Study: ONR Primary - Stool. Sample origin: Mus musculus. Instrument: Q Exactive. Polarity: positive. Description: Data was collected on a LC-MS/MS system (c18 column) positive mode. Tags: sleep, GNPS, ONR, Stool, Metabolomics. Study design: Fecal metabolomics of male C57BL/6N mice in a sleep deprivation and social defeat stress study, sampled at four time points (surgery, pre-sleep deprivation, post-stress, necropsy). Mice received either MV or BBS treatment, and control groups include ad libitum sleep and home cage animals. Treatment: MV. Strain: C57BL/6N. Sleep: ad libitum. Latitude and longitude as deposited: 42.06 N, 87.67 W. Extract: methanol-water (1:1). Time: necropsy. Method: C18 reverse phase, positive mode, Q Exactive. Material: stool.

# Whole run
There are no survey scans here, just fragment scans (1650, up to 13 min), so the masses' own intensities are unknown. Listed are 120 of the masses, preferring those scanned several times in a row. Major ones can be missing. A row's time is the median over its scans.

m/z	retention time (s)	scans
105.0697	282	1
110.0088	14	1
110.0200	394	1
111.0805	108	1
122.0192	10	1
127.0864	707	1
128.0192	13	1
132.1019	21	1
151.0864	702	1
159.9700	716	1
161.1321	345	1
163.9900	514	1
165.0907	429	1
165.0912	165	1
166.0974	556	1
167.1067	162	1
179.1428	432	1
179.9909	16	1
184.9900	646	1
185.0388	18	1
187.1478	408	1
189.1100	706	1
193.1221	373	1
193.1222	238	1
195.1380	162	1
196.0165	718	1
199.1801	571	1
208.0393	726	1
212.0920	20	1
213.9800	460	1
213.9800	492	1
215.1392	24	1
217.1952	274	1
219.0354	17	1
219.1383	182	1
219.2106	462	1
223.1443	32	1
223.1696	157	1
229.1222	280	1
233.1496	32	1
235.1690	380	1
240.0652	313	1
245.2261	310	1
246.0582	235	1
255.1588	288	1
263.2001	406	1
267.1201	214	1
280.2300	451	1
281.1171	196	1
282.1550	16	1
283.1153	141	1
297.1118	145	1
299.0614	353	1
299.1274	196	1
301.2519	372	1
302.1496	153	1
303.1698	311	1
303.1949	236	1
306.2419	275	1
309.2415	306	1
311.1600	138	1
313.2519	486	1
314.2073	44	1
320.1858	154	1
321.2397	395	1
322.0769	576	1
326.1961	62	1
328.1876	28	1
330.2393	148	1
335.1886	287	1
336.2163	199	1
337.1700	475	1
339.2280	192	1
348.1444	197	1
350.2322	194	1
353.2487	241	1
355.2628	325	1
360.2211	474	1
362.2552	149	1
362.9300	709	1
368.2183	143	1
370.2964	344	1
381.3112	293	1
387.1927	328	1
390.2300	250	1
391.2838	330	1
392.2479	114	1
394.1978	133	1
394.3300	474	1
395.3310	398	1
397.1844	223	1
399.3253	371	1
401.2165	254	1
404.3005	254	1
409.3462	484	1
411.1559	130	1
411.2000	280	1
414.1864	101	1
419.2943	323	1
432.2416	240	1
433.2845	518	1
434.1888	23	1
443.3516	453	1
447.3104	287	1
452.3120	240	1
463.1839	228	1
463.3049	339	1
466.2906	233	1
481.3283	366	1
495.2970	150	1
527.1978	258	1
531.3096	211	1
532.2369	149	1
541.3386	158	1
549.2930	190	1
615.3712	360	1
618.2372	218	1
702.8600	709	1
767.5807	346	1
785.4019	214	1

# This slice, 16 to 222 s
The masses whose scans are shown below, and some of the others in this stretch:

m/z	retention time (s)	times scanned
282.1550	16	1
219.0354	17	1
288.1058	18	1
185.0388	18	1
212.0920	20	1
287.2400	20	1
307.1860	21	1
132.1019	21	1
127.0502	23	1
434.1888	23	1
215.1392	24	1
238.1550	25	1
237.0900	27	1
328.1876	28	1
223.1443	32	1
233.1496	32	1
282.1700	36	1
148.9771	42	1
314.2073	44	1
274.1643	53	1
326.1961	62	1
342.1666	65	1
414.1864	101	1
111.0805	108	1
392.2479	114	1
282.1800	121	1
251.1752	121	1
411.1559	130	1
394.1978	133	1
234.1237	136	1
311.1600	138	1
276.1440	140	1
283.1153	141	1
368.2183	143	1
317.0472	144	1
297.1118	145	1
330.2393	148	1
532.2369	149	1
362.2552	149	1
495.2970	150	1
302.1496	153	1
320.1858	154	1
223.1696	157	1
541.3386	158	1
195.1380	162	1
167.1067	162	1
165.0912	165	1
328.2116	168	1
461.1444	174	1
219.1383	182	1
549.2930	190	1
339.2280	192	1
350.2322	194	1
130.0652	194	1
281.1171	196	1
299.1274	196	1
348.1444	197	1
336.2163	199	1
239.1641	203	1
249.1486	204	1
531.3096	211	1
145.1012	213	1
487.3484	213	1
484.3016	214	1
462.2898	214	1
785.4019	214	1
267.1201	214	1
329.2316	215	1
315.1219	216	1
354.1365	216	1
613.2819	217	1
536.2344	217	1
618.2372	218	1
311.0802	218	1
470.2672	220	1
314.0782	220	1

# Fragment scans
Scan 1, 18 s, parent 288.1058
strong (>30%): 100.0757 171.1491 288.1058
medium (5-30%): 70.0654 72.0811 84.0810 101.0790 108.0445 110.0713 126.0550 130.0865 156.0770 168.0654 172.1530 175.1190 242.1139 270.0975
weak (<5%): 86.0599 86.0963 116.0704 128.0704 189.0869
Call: Tentative composition C10H19NNaO7+. Another ion of the same compound would help confirm this. Estimated probability 0.71.

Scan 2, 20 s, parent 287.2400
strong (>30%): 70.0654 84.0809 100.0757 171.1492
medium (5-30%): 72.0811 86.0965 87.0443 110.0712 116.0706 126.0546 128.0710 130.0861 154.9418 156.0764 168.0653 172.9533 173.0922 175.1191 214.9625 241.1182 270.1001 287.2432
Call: Fragments with one fitting formula: 87.0443 C4H7O2+, 86.0965 C5H12N+, 84.0809 C5H10N+, 72.0811 C4H10N+, 70.0654 C4H8N+.

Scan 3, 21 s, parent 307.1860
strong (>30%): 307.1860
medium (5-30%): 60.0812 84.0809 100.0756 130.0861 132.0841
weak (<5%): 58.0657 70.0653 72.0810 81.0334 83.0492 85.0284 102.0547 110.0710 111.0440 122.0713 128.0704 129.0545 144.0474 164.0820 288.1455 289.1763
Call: Fragments: 100.0756 C5H10NO+, 84.0809 C5H10N+, 60.0812 C3H10N+. Tentative composition C13H27N2O6+. Estimated probability 0.53.

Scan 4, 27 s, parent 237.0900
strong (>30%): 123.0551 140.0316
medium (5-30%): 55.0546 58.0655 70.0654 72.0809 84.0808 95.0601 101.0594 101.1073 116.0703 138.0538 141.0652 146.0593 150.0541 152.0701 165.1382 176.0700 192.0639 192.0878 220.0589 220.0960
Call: Fragments with one fitting formula: 116.0703 C5H10NO2+, 84.0808 C5H10N+, 72.0809 C4H10N+, 70.0654 C4H8N+, 58.0655 C3H8N+.

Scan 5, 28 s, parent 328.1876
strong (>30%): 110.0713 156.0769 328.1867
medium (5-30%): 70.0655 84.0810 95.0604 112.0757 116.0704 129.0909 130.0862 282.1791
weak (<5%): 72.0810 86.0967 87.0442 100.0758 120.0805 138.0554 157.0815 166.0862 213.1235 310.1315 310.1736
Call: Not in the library, but it fragments like a known compound (CCCCC(=O)NC(Cc1c[nH]cn1)C(=O)O) offset by +88.0524 = +C4H8O2. So [M+H]+ of C15H25N3O5. The link is tentative.

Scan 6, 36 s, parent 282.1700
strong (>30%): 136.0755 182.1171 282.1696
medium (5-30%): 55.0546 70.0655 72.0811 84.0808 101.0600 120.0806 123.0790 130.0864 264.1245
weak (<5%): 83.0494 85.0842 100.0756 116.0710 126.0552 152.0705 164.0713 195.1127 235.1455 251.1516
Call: Tentative composition C15H24NO4+. The call may need more than this one scan. Estimated probability 0.69.

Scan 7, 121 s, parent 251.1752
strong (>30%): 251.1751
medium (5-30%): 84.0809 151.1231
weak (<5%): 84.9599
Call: Fragments: 151.1231 C9H15N2+, 84.0809 C5H10N+. The ion is C14H23N2O2+. Estimated probability 0.93.

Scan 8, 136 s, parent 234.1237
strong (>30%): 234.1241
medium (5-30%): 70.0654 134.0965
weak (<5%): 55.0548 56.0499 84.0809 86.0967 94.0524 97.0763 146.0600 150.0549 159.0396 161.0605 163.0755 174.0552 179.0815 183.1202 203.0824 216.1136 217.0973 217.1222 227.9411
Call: The ion is C12H16N3O2+. Estimated probability 0.97.

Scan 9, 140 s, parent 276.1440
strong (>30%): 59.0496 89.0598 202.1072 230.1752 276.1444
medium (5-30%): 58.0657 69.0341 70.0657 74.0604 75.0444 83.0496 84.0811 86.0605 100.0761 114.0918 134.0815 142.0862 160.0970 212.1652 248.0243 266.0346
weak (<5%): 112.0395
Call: Tentative composition C12H22NO6+. The call may need more than this one scan. Estimated probability 0.74.

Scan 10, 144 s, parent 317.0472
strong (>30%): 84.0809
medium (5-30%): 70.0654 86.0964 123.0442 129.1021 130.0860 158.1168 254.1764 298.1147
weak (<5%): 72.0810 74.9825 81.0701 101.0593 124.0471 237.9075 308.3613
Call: Fragments with one fitting formula: 123.0442 C7H7O2+, 86.0964 C5H12N+, 84.0809 C5H10N+, 70.0654 C4H8N+.

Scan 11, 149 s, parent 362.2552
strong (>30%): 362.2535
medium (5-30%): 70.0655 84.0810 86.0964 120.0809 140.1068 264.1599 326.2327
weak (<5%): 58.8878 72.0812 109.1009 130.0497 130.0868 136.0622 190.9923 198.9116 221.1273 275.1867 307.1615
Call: Fragments with one fitting formula: 140.1068 C8H14NO+, 120.0809 C8H10N+, 86.0964 C5H12N+, 84.0810 C5H10N+, 70.0655 C4H8N+.

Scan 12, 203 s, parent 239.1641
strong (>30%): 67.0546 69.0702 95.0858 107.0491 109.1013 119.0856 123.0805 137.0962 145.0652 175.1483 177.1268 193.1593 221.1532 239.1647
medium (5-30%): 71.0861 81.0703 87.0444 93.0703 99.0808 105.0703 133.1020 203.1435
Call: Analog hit: 1-methyl-4-(6-methylhept-5-en-2-yl)-2,3-dioxabicyclo[2.2.2]oct-5-ene | CC(C)=CCCC(C)C12C=CC(C)(CC1)OO2 | [M+H]+ | delta +1.9793 | +O -CH2. So [M+H]+ of C14H22O3. The scaffold is a hypothesis.

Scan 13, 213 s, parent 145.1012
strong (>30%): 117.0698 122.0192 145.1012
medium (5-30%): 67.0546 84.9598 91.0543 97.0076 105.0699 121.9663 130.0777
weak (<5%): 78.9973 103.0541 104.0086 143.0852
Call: Fragments: 117.0698 C9H9+, 91.0543 C7H7+. The ion is C11H13+.

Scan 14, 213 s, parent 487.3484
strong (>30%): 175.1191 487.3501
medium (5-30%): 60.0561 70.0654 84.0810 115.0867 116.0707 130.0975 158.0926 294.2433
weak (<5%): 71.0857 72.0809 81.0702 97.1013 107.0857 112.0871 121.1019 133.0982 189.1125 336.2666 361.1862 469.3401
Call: Ranked ion formulas (unconfirmed): C24H47N4O6+, score 0.50. Top candidate: [M+H]+ of C24H46N4O6. Fragments with one fitting formula: 158.0926 C6H12N3O2+, 130.0975 C5H12N3O+, 116.0707 C5H10NO2+, 84.0810 C5H10N+, 70.0654 C4H8N+.

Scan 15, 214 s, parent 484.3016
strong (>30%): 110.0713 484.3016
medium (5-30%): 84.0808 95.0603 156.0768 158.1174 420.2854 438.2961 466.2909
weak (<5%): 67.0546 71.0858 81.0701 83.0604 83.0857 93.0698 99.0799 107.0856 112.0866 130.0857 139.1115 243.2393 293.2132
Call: C24H42N3O7+; most likely C24H41N3O7 as [M+H]+. No structure assigned. Estimated probability 0.76. Likely class: Carboxylic acids and derivatives. A better scan would help confirm this.

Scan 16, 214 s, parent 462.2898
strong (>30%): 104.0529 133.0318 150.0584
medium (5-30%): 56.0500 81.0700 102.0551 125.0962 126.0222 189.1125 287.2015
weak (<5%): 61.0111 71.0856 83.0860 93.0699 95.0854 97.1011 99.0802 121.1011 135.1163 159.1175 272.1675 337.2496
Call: Assigned ions: 150.0584 C5H12NO2S+, 133.0318 C5H9O2S+, 126.0222 C2H8NO3S+, 104.0529 C4H10NS+, 102.0551 C4H8NO2+, 56.0500 C3H6N+. Tentative composition C23H44NO6S+. Estimated probability 0.72.

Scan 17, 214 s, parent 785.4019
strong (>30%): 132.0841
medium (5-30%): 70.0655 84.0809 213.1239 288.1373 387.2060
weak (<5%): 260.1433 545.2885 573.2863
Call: Fragment formulas: 132.0841 C6H14NS+, 84.0809 C5H10N+, 70.0655 C4H8N+. C38H57N8O8S+; most likely C38H56N8O8S as [M+H]+. No structure assigned. Estimated probability 0.78.
Chance of each structure for C38H56N8O8S [M+H]+:
CSCCC(C(=O)NC(CCC(N)=O)C(=O)NC(C(=O)NC(Cc1c[nH]c2ccccc12)C(=O)N1CCCC1C(=O)N1CCCC1C(=O)O)C(C)C)N(C)C (in silico) 10%
other 90%

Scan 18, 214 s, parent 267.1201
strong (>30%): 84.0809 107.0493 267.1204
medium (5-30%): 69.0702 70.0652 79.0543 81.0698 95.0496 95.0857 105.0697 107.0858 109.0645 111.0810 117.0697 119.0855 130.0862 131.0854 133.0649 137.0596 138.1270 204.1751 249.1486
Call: Fragments with one fitting formula: 117.0697 C9H9+, 105.0697 C8H9+, 84.0809 C5H10N+, 81.0698 C6H9+, 69.0702 C5H9+.

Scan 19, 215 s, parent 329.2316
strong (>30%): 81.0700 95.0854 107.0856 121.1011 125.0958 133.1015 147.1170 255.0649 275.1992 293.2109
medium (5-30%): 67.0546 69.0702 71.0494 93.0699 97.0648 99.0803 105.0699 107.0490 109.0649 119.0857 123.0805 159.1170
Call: Precursor loses 2 H2O to 293.2109, 3 H2O to 275.1992. Fragments with one fitting formula: 133.1015 C10H13+, 121.1011 C9H13+, 107.0856 C8H11+, 95.0854 C7H11+, 81.0700 C6H9+.

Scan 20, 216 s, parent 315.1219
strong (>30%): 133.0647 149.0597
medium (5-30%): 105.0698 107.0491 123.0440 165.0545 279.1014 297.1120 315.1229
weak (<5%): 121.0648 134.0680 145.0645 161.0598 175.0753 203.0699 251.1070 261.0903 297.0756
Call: C18H19O5+; most likely C18H18O5 as [M+H]+. No structure assigned. Estimated probability 0.99.
Chance of each structure for C18H18O5 [M+H]+:
5-Hydroxyenterolactone, O=C1OCC(Cc2cccc(O)c2)C1Cc1cc(O)cc(O)c1 26%
4'-Hydroxyenterolactone, O=C1OCC(Cc2ccc(O)c(O)c2)C1Cc1cccc(O)c1 10%
4-Hydroxyenterolactone, O=C1OCC(Cc2cccc(O)c2)C1Cc1ccc(O)c(O)c1 8%
6'-Hydroxyenterolactone, O=C1OCC(Cc2cc(O)ccc2O)C1Cc1cccc(O)c1 4%
6-Hydroxyenterolactone, O=C1OCC(Cc2cccc(O)c2)C1Cc1cc(O)ccc1O 4%
other 48%

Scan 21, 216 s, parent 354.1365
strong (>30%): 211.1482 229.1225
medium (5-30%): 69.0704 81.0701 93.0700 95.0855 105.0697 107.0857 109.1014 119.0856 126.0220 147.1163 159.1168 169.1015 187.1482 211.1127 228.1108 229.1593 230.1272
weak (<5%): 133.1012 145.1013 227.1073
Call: Tentative composition C17H24NO5S+. A better scan would help confirm this. Estimated probability 0.88.

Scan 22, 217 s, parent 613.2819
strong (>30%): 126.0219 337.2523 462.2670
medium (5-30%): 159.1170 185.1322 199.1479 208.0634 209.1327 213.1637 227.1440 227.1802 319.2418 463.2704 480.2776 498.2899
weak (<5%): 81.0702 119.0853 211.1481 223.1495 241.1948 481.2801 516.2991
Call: The ion is C26H49N2O10S2+. Estimated probability 0.97. Likely class: Steroids and steroid derivatives.

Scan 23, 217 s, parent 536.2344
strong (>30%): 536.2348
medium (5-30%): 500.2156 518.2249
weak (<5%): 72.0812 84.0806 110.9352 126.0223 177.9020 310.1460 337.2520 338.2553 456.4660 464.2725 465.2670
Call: C24H34N5O9+; most likely C24H33N5O9 as [M+H]+. No structure assigned. A better scan would help confirm this. Estimated probability 0.72.
Chance of each structure for C24H33N5O9 [M+H]+:
Cc1cc2nc3c(=O)[nH]c(=O)nc-3n(CCCCCCC(=O)O)c2cc1NCC(O)C(O)C(O)C(O)CO 22%
Cc1cc2nc3c(=O)n(CCCCCCC(=O)O)c(=O)[nH]c3nc2cc1NCC(O)C(O)C(O)C(O)CO 11%
other 67%

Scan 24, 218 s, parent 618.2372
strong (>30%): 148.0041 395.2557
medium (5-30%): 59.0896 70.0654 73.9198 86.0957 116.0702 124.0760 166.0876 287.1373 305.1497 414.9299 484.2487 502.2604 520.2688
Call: [M+Na]+ of C26H45NO10S2; a weak lead is 3-Sulfocholyltaurine, CC(CCC(=O)NCCS(=O)(=O)O)C1CCC2C3C(O)CC4CC(OS(=O)(=O)O)CCC4(C)C3CC(O)C12C or something close to it. Estimated probability 0.51. Likely class: Steroids and steroid derivatives.
Chance of each structure for C26H45NO10S2 [M+Na]+:
3-Sulfocholyltaurine, CC(CCC(=O)NCCS(=O)(=O)O)C1CCC2C3C(O)CC4CC(OS(=O)(=O)O)CCC4(C)C3CC(O)C12C 13%
CC(CCC(=O)NCCS(=O)(=O)O)C1CCC2C3C(OS(=O)(=O)O)CC4CC(O)CCC4(C)C3CC(O)C12C 9%
CC(CCC(=O)NCCS(=O)(=O)O)C1CCC2C3C(OS(=O)(=O)O)C(O)C4CC(O)CCC4(C)C3CCC12C 7%
other 71%

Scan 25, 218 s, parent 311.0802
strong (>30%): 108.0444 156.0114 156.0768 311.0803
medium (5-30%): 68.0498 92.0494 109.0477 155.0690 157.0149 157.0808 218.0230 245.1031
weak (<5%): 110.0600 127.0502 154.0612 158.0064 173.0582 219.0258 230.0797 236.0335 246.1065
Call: Assigned ions: 245.1031 C12H13N4O2+, 218.0230 C6H8N3O4S+, 156.0768 C6H10N3O2+, 156.0114 C6H6NO2S+, 108.0444 C6H6NO+, 68.0498 C4H6N+. Likely Sulfadimethoxine, COc1cc(NS(=O)(=O)c2ccc(N)cc2)nc(OC)n1 (C12H14N4O4S, [M+H]+). Estimated probability 0.79. Likely class: Benzene and substituted derivatives.
Chance of each structure for C12H14N4O4S [M+H]+:
Sulfadimethoxine, COc1cc(NS(=O)(=O)c2ccc(N)cc2)nc(OC)n1 79%
sulphamoprine, COc1cc(OC)nc(NS(=O)(=O)c2ccc(N)cc2)n1 9%
Sulfadoxine, COc1ncnc(NS(=O)(=O)c2ccc(N)cc2)c1OC 5%
other 7%

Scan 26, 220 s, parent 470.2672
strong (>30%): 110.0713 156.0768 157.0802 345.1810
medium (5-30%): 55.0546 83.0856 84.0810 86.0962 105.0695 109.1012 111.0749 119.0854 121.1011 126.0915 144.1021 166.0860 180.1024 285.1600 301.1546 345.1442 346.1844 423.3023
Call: Fragments with one fitting formula: 156.0768 C6H10N3O2+, 144.1021 C7H14NO2+, 110.0713 C5H8N3+, 84.0810 C5H10N+, 83.0856 C6H11+.

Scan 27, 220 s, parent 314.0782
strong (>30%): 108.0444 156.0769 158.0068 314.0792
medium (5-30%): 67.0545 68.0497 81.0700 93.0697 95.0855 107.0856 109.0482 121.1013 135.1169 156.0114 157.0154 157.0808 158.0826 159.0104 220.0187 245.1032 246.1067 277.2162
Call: Fragments with one fitting formula: 156.0769 C6H10N3O2+, 121.1013 C9H13+, 108.0444 C6H6NO+, 95.0855 C7H11+, 81.0700 C6H9+.

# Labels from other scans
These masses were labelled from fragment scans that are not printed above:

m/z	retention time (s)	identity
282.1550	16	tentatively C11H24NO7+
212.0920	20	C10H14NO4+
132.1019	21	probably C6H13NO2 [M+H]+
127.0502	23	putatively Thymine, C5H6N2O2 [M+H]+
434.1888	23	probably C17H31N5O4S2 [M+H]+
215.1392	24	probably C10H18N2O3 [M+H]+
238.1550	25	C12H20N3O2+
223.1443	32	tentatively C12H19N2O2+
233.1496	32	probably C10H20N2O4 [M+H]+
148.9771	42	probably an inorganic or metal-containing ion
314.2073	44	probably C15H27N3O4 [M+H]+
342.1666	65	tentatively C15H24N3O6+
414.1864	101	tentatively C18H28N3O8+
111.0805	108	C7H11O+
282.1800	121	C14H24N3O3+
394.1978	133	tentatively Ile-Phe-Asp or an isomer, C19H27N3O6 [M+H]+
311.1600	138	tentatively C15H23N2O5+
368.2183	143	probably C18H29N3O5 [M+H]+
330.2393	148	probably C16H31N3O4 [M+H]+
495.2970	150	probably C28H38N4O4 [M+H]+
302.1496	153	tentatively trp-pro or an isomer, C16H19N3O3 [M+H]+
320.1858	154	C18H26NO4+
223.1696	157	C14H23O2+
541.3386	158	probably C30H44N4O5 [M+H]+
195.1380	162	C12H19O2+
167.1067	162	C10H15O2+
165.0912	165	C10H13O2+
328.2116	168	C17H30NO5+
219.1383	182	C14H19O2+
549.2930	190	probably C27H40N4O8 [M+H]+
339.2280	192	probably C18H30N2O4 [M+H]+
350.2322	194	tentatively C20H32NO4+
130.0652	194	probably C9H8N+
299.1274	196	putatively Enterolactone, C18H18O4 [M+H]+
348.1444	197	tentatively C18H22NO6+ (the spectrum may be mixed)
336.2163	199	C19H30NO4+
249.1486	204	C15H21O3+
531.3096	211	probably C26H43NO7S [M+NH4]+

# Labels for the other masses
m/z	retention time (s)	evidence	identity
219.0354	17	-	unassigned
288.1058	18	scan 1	tentatively C10H19NNaO7+
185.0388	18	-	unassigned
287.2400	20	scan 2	unassigned
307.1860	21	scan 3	tentatively C13H27N2O6+
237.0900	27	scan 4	unassigned
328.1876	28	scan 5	probably C15H25N3O5 [M+H]+
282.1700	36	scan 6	tentatively C15H24NO4+
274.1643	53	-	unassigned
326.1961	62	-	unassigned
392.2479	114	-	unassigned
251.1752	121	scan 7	C14H23N2O2+
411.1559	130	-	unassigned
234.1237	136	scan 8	C12H16N3O2+
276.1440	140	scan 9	tentatively C12H22NO6+
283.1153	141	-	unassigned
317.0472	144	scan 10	unassigned
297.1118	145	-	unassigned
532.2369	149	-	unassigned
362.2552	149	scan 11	unassigned
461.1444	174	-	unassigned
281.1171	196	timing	probably [M+H-H2O]+ of the molecule that gives 299.1274 (putatively Enterolactone)
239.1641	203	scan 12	probably C14H22O3 [M+H]+
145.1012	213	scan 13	probably C11H13+
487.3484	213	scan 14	unassigned
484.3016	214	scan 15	probably C24H41N3O7 [M+H]+
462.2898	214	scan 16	tentatively C23H44NO6S+
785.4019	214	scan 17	probably C38H56N8O8S [M+H]+
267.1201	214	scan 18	unassigned
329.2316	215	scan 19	unassigned
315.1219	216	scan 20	probably C18H18O5 [M+H]+
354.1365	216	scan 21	tentatively C17H24NO5S+
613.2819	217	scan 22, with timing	probably [M+NH4]+ of the molecule that gives 618.2372 (tentatively 3-Sulfocholyltaurine or an isomer)
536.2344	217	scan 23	probably C24H33N5O9 [M+H]+
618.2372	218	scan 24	tentatively 3-Sulfocholyltaurine or an isomer, C26H45NO10S2 [M+Na]+
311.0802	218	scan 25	likely Sulfadimethoxine, C12H14N4O4S [M+H]+, often an added standard
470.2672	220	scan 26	unassigned
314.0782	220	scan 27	unassigned

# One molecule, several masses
- At 196 s, 2 masses probably come from one molecule, putatively Enterolactone (C18H18O4): 299.1274 [M+H]+ and 281.1171 [M+H-H2O]+.
- At 218 s, 2 masses probably come from one molecule, tentatively 3-Sulfocholyltaurine or an isomer (C26H45NO10S2): 618.2372 [M+Na]+ and 613.2819 [M+NH4]+.